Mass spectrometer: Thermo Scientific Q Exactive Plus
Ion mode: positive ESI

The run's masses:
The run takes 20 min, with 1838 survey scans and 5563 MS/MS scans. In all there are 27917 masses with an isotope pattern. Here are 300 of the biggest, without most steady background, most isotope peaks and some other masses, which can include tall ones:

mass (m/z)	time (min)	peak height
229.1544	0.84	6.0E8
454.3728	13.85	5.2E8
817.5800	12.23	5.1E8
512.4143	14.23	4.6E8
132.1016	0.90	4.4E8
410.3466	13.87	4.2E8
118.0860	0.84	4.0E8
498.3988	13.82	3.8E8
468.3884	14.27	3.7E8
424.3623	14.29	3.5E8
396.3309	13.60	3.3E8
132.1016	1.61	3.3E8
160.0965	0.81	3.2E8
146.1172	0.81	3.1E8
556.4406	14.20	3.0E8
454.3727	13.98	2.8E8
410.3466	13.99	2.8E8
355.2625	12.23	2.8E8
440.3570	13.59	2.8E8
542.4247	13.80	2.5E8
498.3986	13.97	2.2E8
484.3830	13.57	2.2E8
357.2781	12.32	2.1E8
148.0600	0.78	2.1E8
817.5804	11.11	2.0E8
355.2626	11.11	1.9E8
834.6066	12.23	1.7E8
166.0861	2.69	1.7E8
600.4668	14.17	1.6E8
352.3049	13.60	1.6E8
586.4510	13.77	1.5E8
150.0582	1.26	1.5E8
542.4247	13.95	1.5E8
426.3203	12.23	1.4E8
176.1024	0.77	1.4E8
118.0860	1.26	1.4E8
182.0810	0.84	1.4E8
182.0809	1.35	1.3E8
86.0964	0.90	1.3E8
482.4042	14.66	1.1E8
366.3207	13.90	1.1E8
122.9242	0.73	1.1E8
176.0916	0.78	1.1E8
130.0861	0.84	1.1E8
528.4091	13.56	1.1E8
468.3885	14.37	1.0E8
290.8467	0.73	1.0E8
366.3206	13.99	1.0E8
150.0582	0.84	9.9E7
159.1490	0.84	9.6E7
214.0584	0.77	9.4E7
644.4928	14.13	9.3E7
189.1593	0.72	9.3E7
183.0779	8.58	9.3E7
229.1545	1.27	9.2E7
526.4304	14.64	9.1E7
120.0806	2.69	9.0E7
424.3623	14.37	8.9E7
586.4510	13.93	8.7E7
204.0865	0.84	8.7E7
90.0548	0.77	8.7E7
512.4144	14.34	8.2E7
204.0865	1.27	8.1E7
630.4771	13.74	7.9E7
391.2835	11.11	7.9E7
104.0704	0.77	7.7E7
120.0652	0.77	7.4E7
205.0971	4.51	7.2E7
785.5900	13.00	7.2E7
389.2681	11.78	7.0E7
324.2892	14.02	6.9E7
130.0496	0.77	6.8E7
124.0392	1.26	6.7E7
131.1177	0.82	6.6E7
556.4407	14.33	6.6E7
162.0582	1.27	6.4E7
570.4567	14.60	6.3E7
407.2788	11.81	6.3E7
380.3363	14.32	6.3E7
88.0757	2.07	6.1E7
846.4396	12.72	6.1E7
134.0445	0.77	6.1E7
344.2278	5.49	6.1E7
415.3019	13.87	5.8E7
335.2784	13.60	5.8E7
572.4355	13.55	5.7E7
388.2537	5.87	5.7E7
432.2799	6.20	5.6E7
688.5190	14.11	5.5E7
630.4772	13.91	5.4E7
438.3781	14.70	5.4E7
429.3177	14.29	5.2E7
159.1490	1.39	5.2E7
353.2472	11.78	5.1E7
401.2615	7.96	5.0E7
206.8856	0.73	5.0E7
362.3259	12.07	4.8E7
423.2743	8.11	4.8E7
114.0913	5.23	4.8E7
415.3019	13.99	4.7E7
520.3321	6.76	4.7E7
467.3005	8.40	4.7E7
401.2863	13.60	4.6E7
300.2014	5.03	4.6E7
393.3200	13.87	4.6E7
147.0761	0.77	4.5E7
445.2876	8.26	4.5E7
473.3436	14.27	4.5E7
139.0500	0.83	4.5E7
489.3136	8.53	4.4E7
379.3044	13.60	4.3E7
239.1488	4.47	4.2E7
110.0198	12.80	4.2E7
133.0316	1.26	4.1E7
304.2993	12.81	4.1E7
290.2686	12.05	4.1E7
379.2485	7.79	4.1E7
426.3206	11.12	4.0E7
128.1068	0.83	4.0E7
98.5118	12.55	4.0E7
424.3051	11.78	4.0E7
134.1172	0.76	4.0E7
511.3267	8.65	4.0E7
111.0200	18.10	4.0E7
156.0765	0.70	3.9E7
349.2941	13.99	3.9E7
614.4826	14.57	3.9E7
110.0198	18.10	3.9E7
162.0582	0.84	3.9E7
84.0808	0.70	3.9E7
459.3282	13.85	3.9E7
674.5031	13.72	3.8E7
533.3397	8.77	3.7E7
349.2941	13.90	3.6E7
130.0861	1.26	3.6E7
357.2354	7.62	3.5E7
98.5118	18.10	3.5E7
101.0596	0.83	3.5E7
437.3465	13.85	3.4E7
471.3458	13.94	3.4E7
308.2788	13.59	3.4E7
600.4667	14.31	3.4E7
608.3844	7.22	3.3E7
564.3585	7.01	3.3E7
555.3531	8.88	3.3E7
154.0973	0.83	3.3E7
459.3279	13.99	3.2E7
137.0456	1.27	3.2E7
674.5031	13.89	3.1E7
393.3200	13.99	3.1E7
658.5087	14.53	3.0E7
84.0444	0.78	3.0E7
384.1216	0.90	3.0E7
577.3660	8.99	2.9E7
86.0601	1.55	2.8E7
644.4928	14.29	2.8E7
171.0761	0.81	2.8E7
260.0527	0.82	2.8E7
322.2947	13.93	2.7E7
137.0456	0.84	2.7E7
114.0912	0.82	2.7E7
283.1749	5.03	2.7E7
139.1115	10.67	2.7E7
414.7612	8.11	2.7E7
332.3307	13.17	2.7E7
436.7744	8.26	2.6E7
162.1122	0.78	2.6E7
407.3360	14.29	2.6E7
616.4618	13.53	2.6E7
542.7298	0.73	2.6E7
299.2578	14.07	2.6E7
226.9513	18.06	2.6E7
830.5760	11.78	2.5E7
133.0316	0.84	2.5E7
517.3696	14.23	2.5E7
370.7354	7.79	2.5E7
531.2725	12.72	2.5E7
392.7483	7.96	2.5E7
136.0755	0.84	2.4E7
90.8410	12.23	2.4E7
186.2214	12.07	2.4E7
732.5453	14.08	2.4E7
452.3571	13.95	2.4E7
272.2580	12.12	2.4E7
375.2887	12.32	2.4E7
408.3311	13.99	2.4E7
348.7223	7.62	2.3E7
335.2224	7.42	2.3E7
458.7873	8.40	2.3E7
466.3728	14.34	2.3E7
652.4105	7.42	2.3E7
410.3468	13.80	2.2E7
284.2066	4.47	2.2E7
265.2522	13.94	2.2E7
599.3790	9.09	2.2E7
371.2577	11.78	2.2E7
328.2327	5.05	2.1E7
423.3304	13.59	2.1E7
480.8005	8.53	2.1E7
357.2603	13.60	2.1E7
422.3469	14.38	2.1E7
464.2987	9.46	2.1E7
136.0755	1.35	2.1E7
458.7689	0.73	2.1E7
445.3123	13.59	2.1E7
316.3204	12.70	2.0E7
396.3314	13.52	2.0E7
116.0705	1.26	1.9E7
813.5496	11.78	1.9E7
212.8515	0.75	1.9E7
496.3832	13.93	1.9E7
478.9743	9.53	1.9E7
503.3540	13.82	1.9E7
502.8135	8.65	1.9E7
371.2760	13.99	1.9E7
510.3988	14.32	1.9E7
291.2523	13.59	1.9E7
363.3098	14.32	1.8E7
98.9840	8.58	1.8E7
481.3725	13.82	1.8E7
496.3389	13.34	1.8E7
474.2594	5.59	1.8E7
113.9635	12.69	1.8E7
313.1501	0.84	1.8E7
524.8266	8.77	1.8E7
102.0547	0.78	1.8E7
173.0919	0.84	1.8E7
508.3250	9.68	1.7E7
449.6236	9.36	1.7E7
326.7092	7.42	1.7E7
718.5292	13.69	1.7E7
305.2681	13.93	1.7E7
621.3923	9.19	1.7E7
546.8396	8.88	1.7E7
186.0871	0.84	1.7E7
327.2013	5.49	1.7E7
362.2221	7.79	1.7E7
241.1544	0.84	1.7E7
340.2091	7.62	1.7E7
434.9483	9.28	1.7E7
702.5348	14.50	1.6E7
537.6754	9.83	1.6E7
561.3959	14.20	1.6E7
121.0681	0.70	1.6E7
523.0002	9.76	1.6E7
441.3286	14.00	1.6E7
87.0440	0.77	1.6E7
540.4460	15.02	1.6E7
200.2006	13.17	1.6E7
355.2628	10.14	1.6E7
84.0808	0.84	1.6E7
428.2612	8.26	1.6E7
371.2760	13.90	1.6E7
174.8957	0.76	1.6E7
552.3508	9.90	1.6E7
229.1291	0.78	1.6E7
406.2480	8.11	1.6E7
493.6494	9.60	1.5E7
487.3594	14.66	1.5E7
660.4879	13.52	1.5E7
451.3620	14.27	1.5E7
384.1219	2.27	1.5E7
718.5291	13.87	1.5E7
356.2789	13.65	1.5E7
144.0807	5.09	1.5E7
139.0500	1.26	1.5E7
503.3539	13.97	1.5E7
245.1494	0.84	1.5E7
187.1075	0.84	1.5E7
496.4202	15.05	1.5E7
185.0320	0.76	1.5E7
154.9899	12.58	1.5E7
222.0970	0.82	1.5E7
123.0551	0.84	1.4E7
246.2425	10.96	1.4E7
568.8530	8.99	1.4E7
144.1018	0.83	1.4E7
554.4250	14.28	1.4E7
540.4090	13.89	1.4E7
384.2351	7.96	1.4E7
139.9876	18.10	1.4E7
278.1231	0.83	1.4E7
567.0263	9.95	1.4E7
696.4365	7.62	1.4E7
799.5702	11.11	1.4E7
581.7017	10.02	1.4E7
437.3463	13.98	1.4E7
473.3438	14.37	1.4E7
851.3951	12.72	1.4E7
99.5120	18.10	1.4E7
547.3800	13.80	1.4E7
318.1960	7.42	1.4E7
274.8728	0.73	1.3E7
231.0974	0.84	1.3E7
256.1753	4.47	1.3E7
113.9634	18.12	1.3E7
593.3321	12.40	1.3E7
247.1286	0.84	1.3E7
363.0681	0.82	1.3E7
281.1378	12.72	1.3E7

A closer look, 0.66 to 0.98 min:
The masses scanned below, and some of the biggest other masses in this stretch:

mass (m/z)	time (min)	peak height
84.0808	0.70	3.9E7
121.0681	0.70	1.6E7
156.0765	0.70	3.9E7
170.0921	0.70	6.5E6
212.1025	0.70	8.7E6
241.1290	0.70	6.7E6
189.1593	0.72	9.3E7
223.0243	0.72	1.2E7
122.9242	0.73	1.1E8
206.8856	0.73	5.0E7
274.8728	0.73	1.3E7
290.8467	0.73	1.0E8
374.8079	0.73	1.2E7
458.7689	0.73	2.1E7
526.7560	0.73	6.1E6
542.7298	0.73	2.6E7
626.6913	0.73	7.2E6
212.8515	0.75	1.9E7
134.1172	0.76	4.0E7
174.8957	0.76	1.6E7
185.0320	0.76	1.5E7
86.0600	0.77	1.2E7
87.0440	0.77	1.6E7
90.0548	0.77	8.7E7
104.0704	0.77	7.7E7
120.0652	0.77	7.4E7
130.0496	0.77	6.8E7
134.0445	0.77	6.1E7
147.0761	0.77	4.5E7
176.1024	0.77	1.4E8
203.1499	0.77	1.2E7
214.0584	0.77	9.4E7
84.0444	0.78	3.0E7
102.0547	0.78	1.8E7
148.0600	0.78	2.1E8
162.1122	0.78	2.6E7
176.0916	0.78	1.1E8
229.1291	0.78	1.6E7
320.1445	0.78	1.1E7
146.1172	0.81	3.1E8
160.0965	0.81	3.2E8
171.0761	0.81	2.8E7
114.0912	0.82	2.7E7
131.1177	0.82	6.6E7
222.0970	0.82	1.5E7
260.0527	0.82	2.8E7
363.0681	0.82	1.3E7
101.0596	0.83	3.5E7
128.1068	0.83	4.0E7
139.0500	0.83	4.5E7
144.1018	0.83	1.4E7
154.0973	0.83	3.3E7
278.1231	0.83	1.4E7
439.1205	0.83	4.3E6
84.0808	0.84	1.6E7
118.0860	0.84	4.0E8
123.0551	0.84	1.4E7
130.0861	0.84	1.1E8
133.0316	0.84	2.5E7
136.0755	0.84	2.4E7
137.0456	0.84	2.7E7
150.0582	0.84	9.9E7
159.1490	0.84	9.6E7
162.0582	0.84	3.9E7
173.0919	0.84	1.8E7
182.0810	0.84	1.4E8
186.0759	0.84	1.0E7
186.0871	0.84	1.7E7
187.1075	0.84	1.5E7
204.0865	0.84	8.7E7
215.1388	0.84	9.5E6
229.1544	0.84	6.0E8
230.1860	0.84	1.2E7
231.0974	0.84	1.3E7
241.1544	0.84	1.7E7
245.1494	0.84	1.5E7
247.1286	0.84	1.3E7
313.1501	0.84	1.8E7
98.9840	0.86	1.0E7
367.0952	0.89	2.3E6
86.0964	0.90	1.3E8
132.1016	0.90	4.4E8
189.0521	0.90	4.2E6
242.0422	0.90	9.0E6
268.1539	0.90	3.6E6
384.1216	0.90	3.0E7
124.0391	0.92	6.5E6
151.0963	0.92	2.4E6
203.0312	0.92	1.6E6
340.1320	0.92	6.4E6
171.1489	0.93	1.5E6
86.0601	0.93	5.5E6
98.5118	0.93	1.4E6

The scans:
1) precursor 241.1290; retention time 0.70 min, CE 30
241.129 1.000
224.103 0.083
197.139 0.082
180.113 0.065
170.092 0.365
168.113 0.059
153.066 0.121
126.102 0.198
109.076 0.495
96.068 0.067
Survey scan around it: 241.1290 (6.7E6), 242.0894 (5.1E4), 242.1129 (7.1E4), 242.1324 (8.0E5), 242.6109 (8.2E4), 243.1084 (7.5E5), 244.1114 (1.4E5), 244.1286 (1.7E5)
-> Level 2: Anserine | C10H16N4O3 | [M+H]+ | Cn1cncc1CC(NC(=O)CCN)C(=O)O. (Organic acids and derivatives > Peptidomimetics)

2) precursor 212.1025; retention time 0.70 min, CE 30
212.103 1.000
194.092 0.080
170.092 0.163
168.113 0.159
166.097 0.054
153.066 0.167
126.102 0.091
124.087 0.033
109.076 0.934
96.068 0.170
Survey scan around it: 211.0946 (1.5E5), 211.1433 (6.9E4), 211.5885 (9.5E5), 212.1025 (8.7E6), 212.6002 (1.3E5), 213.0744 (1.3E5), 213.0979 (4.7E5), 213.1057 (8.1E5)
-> Losses from the precursor: C2H2O to 170.092, CO2 to 168.113. Likely N-Acetyl-3-methylhistidine, CC(=O)NC(Cc1cncn1C)C(=O)O (C9H13N3O3, [M+H]+). Class: Carboxylic acids and derivatives.
Candidates for C9H13N3O3 [M+H]+, with the chance of each:
N-Acetyl-3-methylhistidine, CC(=O)NC(Cc1cncn1C)C(=O)O (0.71)
N-Acetyl-1-methyl-histidine, CC(=O)NC(Cc1cn(C)cn1)C(=O)O (0.07)
something else (0.22)

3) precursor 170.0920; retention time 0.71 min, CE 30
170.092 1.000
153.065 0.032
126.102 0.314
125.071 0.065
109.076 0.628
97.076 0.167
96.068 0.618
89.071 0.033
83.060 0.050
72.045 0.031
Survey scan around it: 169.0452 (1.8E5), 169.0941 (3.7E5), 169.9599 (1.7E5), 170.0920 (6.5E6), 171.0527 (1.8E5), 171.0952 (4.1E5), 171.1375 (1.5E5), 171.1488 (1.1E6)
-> Appears at about the same time as scan 1, which has this ion among its fragments, so it may be a piece formed before the scan. Without that clue: The ion is C7H12N3O2+. Class: Carboxylic acids and derivatives. Possibly formed in the source.

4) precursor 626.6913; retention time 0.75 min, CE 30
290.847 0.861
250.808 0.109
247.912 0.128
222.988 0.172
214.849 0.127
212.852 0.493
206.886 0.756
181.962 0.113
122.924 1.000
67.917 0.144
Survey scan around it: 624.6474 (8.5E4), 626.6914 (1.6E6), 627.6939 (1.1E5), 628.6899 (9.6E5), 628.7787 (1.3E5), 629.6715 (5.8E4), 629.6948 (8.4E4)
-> Reads as inorganic or metal-containing ion.

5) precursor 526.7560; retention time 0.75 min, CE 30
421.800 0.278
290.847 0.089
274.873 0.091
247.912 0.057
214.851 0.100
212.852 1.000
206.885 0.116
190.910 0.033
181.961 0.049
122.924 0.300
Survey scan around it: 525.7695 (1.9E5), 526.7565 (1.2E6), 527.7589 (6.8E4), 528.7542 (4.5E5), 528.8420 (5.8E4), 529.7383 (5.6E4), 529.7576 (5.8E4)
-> Reads as inorganic or metal-containing ion.

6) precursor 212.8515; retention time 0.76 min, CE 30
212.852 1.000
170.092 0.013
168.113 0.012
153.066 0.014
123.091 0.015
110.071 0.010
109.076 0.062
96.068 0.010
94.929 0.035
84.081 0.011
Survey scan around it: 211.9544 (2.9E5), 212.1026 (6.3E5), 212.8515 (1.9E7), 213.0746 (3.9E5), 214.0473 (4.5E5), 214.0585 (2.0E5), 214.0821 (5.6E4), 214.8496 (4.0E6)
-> No formula scored well. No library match.

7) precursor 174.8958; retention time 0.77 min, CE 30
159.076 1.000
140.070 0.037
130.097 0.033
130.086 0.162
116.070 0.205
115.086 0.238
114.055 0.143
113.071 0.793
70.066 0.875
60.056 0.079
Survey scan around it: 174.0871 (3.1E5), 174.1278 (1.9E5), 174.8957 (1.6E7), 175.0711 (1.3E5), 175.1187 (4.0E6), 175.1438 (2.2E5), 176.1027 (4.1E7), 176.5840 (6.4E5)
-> No formula scored well. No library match.

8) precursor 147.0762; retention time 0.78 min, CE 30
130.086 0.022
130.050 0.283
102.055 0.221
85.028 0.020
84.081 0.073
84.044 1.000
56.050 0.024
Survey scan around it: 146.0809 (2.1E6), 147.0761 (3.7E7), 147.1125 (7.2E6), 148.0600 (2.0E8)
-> [M+H]+ of Glutamine (C5H10N2O3); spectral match. NC(=O)CCC(N)C(=O)O. Class: Organic acids and derivatives > Carboxylic acids and derivatives.

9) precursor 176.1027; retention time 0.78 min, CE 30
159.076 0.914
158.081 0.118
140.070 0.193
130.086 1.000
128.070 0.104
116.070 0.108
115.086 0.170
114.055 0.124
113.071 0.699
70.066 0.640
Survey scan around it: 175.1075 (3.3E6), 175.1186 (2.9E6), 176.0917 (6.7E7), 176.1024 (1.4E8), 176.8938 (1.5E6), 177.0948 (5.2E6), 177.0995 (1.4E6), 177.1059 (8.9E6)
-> Losses from the precursor: NH3 to 159.076. Likely Citrulline, NC(=O)NCCCC(N)C(=O)O (C6H13N3O3, [M+H]+). Class: Carboxylic acids and derivatives.
Candidates for C6H13N3O3 [M+H]+, with the chance of each:
Citrulline, NC(=O)NCCCC(N)C(=O)O (0.84)
something else (0.16)

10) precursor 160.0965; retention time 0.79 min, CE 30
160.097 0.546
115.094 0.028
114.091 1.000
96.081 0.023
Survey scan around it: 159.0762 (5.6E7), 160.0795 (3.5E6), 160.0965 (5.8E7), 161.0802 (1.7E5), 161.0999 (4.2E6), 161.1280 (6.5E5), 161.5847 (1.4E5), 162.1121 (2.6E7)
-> The ion is C7H14NO3+.

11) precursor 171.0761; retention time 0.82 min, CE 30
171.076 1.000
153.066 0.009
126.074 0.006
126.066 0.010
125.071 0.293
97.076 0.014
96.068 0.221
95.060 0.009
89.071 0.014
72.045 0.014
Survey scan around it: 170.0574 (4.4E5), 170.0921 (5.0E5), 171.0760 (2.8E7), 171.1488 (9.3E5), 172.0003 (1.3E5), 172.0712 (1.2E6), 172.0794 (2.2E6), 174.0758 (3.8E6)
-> The ion is C7H11N2O3+. Class: Azoles.

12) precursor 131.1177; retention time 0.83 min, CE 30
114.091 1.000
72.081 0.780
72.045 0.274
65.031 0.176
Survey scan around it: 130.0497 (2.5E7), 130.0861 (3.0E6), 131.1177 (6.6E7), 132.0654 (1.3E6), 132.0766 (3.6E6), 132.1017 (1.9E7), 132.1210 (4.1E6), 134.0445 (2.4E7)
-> N-acetylputrescine, CC(=O)NCCCCN; C6H14N2O, [M+H]+. No standard was run. Class: Carboximidic acids and derivatives.
Candidates for C6H14N2O [M+H]+, with the chance of each:
N-acetylputrescine, CC(=O)NCCCCN (0.99)
something else (0.01)

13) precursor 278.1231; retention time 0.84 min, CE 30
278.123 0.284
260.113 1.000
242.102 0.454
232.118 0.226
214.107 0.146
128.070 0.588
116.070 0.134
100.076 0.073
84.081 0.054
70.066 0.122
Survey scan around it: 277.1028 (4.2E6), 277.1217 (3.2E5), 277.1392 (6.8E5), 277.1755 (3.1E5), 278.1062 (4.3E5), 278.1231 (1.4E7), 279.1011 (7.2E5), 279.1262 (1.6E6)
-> Likely formula C11H19NO7 ([M+H]+, ion C11H20NO7+). Class: Carboxylic acids and derivatives.
Candidates for C11H19NO7 [M+H]+, with the chance of each:
N-(1-Deoxy-1-fructosyl)proline, O=C(O)C1CCCN1CC1(O)OC(CO)C(O)C1O (0.13)
O=C(O)C1CCCN1CC1(O)OCC(O)C(O)C1O (0.13)
O=C(OCC1OC(O)C(O)C(O)C1O)C1CCCN1 (0.04)
O=CC(O)C(O)C(O)C(O)CN1CCCC1C(=O)O (in silico) (0.04)
something else (0.66)

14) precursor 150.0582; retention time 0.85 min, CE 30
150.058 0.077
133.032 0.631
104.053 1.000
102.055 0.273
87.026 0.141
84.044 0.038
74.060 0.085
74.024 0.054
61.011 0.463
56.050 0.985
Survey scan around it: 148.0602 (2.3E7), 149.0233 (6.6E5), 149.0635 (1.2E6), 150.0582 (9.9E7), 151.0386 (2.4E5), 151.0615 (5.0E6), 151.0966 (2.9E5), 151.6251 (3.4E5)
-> Putatively Methionine (C5H11NO2S, [M+H]+): CSCCC(N)C(=O)O. (Organic acids and derivatives / Carboxylic acids and derivatives)

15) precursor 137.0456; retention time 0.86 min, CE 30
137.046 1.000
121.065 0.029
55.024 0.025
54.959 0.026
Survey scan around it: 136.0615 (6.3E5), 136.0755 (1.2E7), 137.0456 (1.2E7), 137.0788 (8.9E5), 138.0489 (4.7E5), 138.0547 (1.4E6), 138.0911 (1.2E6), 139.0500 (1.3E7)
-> Tentative composition C5H5N4O+.

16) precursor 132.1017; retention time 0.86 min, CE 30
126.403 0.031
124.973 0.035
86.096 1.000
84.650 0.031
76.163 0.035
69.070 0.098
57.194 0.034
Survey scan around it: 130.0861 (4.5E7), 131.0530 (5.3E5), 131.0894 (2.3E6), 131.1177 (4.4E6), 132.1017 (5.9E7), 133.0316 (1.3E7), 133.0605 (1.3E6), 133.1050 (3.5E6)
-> Losses from the precursor: CH2O2 to 86.096. Likely formula C6H13NO2 ([M+H]+, ion C6H14NO2+). Class: Carboxylic acids and derivatives.

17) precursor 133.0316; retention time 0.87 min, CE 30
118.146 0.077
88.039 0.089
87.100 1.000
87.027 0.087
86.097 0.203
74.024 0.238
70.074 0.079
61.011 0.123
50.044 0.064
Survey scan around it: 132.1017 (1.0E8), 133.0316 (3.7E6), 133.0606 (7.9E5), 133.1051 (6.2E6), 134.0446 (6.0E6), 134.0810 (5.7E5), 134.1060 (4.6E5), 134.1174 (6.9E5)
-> Comes out with scan 14, and together they fit one molecule, C5H11NO2S, as [M+H]+ there and [M+H-NH3]+ here. Without that clue: No formula scored well. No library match. The spectrum may be mixed.

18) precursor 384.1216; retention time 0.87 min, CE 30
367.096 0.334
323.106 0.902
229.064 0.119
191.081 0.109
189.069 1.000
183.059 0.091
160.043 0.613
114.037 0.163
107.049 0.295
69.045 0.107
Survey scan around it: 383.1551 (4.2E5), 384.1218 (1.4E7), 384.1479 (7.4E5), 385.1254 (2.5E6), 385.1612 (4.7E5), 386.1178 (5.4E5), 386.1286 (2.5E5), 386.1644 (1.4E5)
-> Losses from the precursor: NH3 to 367.096. Tentative composition C16H22N3O6S+. Class: Carboxylic acids and derivatives.

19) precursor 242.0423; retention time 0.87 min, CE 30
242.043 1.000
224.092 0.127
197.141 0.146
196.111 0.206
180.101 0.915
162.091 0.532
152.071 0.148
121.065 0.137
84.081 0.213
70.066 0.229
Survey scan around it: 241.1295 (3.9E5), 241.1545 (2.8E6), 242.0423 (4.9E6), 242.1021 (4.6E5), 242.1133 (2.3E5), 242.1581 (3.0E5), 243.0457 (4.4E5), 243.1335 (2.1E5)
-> The ion is C8H13KNO5+. Another ion of the same compound would help confirm this.

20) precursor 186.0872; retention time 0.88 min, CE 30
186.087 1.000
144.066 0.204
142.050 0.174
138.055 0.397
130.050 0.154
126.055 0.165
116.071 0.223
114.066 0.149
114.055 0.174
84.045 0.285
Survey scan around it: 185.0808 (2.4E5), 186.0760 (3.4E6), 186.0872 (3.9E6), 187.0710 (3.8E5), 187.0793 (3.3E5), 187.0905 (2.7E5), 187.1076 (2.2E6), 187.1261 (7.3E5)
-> The ion is C7H12N3O3+.

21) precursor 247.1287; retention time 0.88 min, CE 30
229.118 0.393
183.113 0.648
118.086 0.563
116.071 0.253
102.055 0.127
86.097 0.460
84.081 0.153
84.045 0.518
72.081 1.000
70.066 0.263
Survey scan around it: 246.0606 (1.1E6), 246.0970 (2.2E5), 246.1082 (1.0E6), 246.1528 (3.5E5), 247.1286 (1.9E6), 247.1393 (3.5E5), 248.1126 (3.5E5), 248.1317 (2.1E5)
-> Losses from the precursor: H2O to 229.118, CH2O2 + H2O to 183.113, C5H7NO3 to 118.086. [M+H]+ of C10H18N2O5; a weak lead is H-glu-val-oh, CC(C)C(NC(=O)C(N)CCC(=O)O)C(=O)O or something close to it. Class: Carboxylic acids and derivatives.

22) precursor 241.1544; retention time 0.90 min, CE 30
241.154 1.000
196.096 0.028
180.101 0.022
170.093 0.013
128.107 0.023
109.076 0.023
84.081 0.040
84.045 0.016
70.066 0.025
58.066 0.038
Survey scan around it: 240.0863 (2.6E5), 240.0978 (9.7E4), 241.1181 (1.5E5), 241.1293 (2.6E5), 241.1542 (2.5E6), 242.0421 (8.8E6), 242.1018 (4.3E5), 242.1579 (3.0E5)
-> Losses from the precursor: C2H7N to 196.096. Tentative composition C12H21N2O3+.
Candidates, with the chance of each:
N,N-dimethyl-prolyl-proline, C[N+]1(C)CCCC1C(=O)N1CCCC1C(=O)O as [M]+ (0.26)
CN1CCCC(C(=O)N2CCCC2C(=O)O)C1 as [M+H]+ (0.05)
2-(7-aminoheptanoylamino)pent-4-ynoic acid, C#CCC(NC(=O)CCCCCCN)C(=O)O as [M+H]+ (0.03)
something else (0.66)

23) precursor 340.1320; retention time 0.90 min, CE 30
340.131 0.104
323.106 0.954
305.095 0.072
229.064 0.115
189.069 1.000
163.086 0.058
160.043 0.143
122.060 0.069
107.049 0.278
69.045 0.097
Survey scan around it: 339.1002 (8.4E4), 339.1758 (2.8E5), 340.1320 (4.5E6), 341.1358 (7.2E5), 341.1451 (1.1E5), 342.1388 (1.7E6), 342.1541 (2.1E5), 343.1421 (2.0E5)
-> The ion is C15H22N3O4S+. Class: Carboxylic acids and derivatives.

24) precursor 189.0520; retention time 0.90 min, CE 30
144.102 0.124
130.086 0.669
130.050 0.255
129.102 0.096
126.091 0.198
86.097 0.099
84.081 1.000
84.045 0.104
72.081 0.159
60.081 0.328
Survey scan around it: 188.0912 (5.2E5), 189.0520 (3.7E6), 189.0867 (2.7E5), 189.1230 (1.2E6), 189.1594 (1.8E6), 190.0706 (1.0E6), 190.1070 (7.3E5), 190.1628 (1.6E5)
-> Low-mass fragments fit 130.050 C5H8NO3+, 84.081 C5H10N+, 84.045 C4H6NO+, 72.081 C4H10N+. No formula scored well. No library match.

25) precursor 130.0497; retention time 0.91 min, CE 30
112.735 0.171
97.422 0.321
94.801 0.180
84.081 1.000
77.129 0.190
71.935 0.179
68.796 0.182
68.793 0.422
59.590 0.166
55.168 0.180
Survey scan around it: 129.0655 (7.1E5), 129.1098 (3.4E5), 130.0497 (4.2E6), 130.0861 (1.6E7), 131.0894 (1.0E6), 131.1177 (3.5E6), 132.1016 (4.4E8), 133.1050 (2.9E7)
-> Appears at about the same time as scan 8, and the two masses fit one molecule, C5H10N2O3, as [M+H]+ there and [M+H-NH3]+ here. That would make the ion C5H8NO3+.

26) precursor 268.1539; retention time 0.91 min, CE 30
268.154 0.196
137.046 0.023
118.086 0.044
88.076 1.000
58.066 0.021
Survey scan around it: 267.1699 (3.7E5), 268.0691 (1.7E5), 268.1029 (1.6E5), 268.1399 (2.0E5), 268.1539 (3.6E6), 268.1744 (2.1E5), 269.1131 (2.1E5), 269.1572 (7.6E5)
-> Tentative composition C14H22NO4+.

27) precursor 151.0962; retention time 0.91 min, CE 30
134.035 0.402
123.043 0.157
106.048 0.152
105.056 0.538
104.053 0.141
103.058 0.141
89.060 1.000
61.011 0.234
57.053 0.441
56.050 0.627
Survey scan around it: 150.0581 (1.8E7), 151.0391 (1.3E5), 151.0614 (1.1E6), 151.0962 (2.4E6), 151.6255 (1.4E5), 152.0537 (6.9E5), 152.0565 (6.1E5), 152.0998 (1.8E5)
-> Tentatively Triethylene glycol, OCCOCCOCCO (C6H14O4, [M+H]+). Much of the strong signal is not assigned to this ion.

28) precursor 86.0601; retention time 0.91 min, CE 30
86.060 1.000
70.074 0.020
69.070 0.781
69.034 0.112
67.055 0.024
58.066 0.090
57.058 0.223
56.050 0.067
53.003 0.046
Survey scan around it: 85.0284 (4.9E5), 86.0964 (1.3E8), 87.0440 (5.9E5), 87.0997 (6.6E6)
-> The ion is C4H8NO+. Possibly formed in the source. The spectrum may be mixed.

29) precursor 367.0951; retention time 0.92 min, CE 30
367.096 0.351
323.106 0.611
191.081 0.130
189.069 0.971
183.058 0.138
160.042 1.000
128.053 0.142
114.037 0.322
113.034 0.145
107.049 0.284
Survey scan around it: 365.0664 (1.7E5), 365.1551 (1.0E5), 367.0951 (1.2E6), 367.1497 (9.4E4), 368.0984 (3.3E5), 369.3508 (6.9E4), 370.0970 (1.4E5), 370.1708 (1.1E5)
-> Appears at about the same time as scan 18, which has this ion among its fragments, so it may be a piece broken off in the ion source. Going by this scan only: Likely formula C16H18N2O6S ([M+H]+, ion C16H19N2O6S+).

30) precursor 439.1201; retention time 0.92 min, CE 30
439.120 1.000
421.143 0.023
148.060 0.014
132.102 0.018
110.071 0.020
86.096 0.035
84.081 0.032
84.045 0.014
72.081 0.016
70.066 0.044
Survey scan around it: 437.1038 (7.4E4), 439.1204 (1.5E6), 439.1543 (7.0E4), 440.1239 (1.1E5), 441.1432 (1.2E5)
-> Low-mass fragments fit 132.102 C6H14NO2+, 110.071 C5H8N3+, 86.096 C5H12N+, 84.081 C5H10N+, 70.066 C4H8N+. Tentative formulas, best first: C16H19N6O9+, score 0.45. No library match.

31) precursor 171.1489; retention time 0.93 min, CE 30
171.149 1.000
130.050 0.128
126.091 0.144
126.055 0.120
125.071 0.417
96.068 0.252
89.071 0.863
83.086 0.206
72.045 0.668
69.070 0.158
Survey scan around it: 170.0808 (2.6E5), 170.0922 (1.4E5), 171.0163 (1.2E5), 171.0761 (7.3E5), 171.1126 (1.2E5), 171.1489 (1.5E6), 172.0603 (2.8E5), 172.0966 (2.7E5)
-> Losses from the precursor: C2H7N to 126.091. Likely formula C9H18N2O ([M+H]+, ion C9H19N2O+).
Candidates for C9H18N2O [M+H]+, with the chance of each:
3-Cyclohexyl-1,1-dimethylurea, CN(C)C(=O)NC1CCCCC1 (0.25)
something else (0.75)

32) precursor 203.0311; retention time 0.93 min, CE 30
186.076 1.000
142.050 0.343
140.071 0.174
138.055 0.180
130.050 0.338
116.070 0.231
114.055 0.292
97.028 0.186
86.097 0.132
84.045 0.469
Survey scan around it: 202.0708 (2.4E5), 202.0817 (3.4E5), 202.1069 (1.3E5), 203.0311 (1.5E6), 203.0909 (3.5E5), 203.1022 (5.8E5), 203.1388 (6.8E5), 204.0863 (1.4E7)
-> Low-mass fragments fit 114.055 C5H8NO2+, 97.028 C5H5O2+, 84.045 C4H6NO+. No formula scored well. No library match. The spectrum may be mixed.

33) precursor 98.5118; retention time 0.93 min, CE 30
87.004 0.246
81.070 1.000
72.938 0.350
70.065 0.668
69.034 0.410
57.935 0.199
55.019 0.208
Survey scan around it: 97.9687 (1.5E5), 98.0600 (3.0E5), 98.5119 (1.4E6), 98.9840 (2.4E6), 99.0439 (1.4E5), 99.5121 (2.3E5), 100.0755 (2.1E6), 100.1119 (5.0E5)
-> No formula scored well. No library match. The spectrum may be mixed.

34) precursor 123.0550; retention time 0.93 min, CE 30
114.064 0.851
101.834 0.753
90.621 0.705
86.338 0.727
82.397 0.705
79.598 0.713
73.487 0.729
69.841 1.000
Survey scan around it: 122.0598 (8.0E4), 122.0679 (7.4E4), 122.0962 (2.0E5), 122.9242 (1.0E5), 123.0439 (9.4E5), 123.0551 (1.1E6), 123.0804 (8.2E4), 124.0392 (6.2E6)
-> Tentative composition C6H7N2O+. This scan alone may not settle the call. Much of the strong signal is not assigned to this ion. The spectrum may be mixed.

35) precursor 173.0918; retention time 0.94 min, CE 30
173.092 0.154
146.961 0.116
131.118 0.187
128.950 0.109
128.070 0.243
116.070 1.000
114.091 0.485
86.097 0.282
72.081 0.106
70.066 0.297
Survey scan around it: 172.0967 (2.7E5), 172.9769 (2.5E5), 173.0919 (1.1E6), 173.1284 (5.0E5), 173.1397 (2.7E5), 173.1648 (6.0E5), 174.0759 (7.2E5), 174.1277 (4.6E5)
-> Likely Glycyl-L-proline, NCC(=O)N1CCCC1C(=O)O or a close isomer (C7H12N2O3, [M+H]+). Class: Carboxylic acids and derivatives. The spectrum may be mixed.

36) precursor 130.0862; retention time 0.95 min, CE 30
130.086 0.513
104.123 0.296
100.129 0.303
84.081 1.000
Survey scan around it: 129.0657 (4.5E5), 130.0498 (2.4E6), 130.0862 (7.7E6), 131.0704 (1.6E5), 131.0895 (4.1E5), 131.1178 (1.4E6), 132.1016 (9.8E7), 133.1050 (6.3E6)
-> The ion is C6H12NO2+. Class: Carboxylic acids and derivatives. Possibly formed in the source.

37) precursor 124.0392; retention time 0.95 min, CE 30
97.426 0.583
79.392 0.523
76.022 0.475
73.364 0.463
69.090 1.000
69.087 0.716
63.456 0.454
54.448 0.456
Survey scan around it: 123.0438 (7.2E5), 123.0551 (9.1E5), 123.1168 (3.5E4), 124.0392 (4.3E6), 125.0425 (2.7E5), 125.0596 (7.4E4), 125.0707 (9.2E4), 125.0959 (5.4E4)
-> Tentative composition C6H6NO2+. Much of the strong signal is not assigned to this ion.

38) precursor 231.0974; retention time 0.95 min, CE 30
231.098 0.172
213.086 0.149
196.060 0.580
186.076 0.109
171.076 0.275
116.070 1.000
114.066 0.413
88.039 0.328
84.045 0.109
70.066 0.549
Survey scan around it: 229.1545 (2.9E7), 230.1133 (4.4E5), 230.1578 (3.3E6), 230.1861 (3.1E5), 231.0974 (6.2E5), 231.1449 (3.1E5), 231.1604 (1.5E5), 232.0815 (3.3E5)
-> Losses from the precursor: H2O + NH3 to 196.060. [M+H]+ of C9H14N2O5; a weak lead is Aspartyl-proline, NC(CC(=O)O)C(=O)N1CCCC1C(=O)O or something close to it. Class: Carboxylic acids and derivatives. The spectrum may be mixed.

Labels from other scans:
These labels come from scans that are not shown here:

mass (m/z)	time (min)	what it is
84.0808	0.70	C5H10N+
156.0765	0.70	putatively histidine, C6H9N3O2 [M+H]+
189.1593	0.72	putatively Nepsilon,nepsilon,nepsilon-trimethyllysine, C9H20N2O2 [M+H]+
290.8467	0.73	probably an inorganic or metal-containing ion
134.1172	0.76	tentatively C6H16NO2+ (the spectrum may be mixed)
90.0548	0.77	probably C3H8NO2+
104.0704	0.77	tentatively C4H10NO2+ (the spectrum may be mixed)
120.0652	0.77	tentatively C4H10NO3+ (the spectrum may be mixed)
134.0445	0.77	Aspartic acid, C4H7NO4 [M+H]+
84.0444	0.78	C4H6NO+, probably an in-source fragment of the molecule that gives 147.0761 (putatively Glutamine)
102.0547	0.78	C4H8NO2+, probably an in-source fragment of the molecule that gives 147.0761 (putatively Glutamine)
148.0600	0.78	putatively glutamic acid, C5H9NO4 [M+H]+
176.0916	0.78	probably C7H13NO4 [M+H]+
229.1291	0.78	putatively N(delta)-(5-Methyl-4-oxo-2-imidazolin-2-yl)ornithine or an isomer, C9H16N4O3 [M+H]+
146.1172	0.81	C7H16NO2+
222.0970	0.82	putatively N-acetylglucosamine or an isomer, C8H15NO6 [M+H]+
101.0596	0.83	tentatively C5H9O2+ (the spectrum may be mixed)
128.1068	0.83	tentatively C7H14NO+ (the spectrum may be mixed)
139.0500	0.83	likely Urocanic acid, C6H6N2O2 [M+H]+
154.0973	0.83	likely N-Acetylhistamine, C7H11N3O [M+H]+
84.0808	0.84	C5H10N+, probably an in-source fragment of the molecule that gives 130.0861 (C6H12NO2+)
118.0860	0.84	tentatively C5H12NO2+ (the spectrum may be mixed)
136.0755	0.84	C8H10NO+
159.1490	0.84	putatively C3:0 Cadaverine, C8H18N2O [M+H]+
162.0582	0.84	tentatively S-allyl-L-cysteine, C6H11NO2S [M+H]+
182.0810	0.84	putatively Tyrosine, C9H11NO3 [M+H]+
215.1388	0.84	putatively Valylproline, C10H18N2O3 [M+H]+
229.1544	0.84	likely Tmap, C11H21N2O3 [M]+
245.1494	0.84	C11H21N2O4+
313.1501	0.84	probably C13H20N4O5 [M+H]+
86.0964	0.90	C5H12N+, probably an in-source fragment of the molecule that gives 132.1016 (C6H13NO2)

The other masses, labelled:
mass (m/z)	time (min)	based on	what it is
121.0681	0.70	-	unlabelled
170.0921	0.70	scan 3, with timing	C7H12N3O2+, probably an in-source fragment of the molecule that gives 212.1025 (likely N-Acetyl-3-methylhistidine)
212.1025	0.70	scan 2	likely N-Acetyl-3-methylhistidine, C9H13N3O3 [M+H]+
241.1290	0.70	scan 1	putatively Anserine, C10H16N4O3 [M+H]+
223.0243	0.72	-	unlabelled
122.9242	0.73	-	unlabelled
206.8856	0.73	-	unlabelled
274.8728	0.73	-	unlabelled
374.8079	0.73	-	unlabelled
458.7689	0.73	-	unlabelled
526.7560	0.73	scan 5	probably an inorganic or metal-containing ion
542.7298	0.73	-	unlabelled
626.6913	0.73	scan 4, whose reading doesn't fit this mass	unlabelled
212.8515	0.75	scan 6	unlabelled
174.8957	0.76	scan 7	unlabelled
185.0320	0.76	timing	probably [M+K]+ of the molecule that gives 147.0761 (putatively Glutamine)
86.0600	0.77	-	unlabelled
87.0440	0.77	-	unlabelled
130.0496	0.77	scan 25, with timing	probably [M+H-NH3]+ of the molecule that gives 147.0761 (putatively Glutamine)
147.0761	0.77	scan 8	putatively Glutamine, C5H10N2O3 [M+H]+
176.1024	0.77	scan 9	likely Citrulline, C6H13N3O3 [M+H]+
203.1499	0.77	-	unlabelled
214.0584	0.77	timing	probably [M+K]+ of the molecule that gives 176.1024 (likely Citrulline)
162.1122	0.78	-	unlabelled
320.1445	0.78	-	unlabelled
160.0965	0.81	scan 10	C7H14NO3+
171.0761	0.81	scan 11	C7H11N2O3+
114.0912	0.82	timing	probably [M+H-NH3]+ of the molecule that gives 131.1177 (N-acetylputrescine)
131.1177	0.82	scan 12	N-acetylputrescine, C6H14N2O [M+H]+
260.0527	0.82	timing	probably [M+K]+ of the molecule that gives 222.0970 (putatively N-acetylglucosamine or an isomer)
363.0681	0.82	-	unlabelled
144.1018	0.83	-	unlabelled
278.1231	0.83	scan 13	probably C11H19NO7 [M+H]+
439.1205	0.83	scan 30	unlabelled
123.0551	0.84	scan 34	tentatively C6H7N2O+ (the spectrum may be mixed)
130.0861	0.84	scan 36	C6H12NO2+
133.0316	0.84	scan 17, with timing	probably [M+H-NH3]+ of the molecule that gives 150.0582 (putatively Methionine)
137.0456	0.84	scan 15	tentatively C5H5N4O+
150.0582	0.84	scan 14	putatively Methionine, C5H11NO2S [M+H]+
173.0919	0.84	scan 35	likely Glycyl-L-proline or an isomer, C7H12N2O3 [M+H]+ (the spectrum may be mixed)
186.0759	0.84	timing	probably [M+H-2H2O]+ of the molecule that gives 222.0970 (putatively N-acetylglucosamine or an isomer)
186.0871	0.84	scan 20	C7H12N3O3+
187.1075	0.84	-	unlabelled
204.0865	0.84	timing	probably [M+H-H2O]+ of the molecule that gives 222.0970 (putatively N-acetylglucosamine or an isomer)
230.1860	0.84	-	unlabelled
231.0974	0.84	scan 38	tentatively Aspartyl-proline or an isomer, C9H14N2O5 [M+H]+ (the spectrum may be mixed)
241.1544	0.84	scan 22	tentatively C12H21N2O3+
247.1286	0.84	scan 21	tentatively H-glu-val-oh or an isomer, C10H18N2O5 [M+H]+
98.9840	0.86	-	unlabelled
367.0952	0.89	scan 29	probably C16H18N2O6S [M+H]+
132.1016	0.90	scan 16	probably C6H13NO2 [M+H]+
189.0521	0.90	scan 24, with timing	probably [M+K]+ of the molecule that gives 151.0963 (tentatively Triethylene glycol), usually a lab contaminant
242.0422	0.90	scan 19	probably C8H13KNO5+
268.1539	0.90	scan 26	tentatively C14H22NO4+
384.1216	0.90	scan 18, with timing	probably [M+NH4]+ of the molecule that gives 367.0952 (C16H18N2O6S)
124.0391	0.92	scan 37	tentatively C6H6NO2+ (the spectrum may be mixed)
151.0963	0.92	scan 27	tentatively Triethylene glycol, C6H14O4 [M+H]+ (the spectrum may be mixed), usually a lab contaminant
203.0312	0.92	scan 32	unlabelled
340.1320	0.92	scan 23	C15H22N3O4S+
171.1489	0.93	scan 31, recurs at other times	probably C9H18N2O [M+H]+ (perhaps background, or a peak's tail)
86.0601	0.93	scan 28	probably C4H8NO+ (the spectrum may be mixed)
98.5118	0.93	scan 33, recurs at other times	unlabelled (perhaps background, or a peak's tail)

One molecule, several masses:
- At 0.70 min, 2 masses probably come from one molecule, likely N-Acetyl-3-methylhistidine (C9H13N3O3): 212.1025 [M+H]+ and 170.0921 fragment.
- At 0.77 min, 2 masses probably come from one molecule, likely Citrulline (C6H13N3O3): 176.1024 [M+H]+ and 214.0584 [M+K]+.
- At 0.77 min, 5 masses probably come from one molecule, putatively Glutamine (C5H10N2O3): 147.0761 [M+H]+, 185.0320 [M+K]+, 130.0496 [M+H-NH3]+, 84.0444 fragment and 102.0547 fragment.
- At 0.82 min, 2 masses probably come from one molecule, N-acetylputrescine (C6H14N2O): 131.1177 [M+H]+ and 114.0912 [M+H-NH3]+.
- At 0.82 min, 4 masses probably come from one molecule, putatively N-acetylglucosamine or an isomer (C8H15NO6): 222.0970 [M+H]+, 260.0527 [M+K]+, 204.0865 [M+H-H2O]+ and 186.0759 [M+H-2H2O]+.
- At 0.84 min, 2 masses probably come from one molecule, putatively Methionine (C5H11NO2S): 150.0582 [M+H]+ and 133.0316 [M+H-NH3]+.
- At 0.89 min, 2 masses probably come from one molecule, C16H18N2O6S: 367.0952 [M+H]+ and 384.1216 [M+NH4]+.
- At 0.90 min, 2 masses probably come from one molecule, C6H13NO2: 132.1016 [M+H]+ and 86.0964 fragment.
- At 0.92 min, 2 masses probably come from one molecule, tentatively Triethylene glycol (C6H14O4), usually a lab contaminant: 151.0963 [M+H]+ and 189.0521 [M+K]+.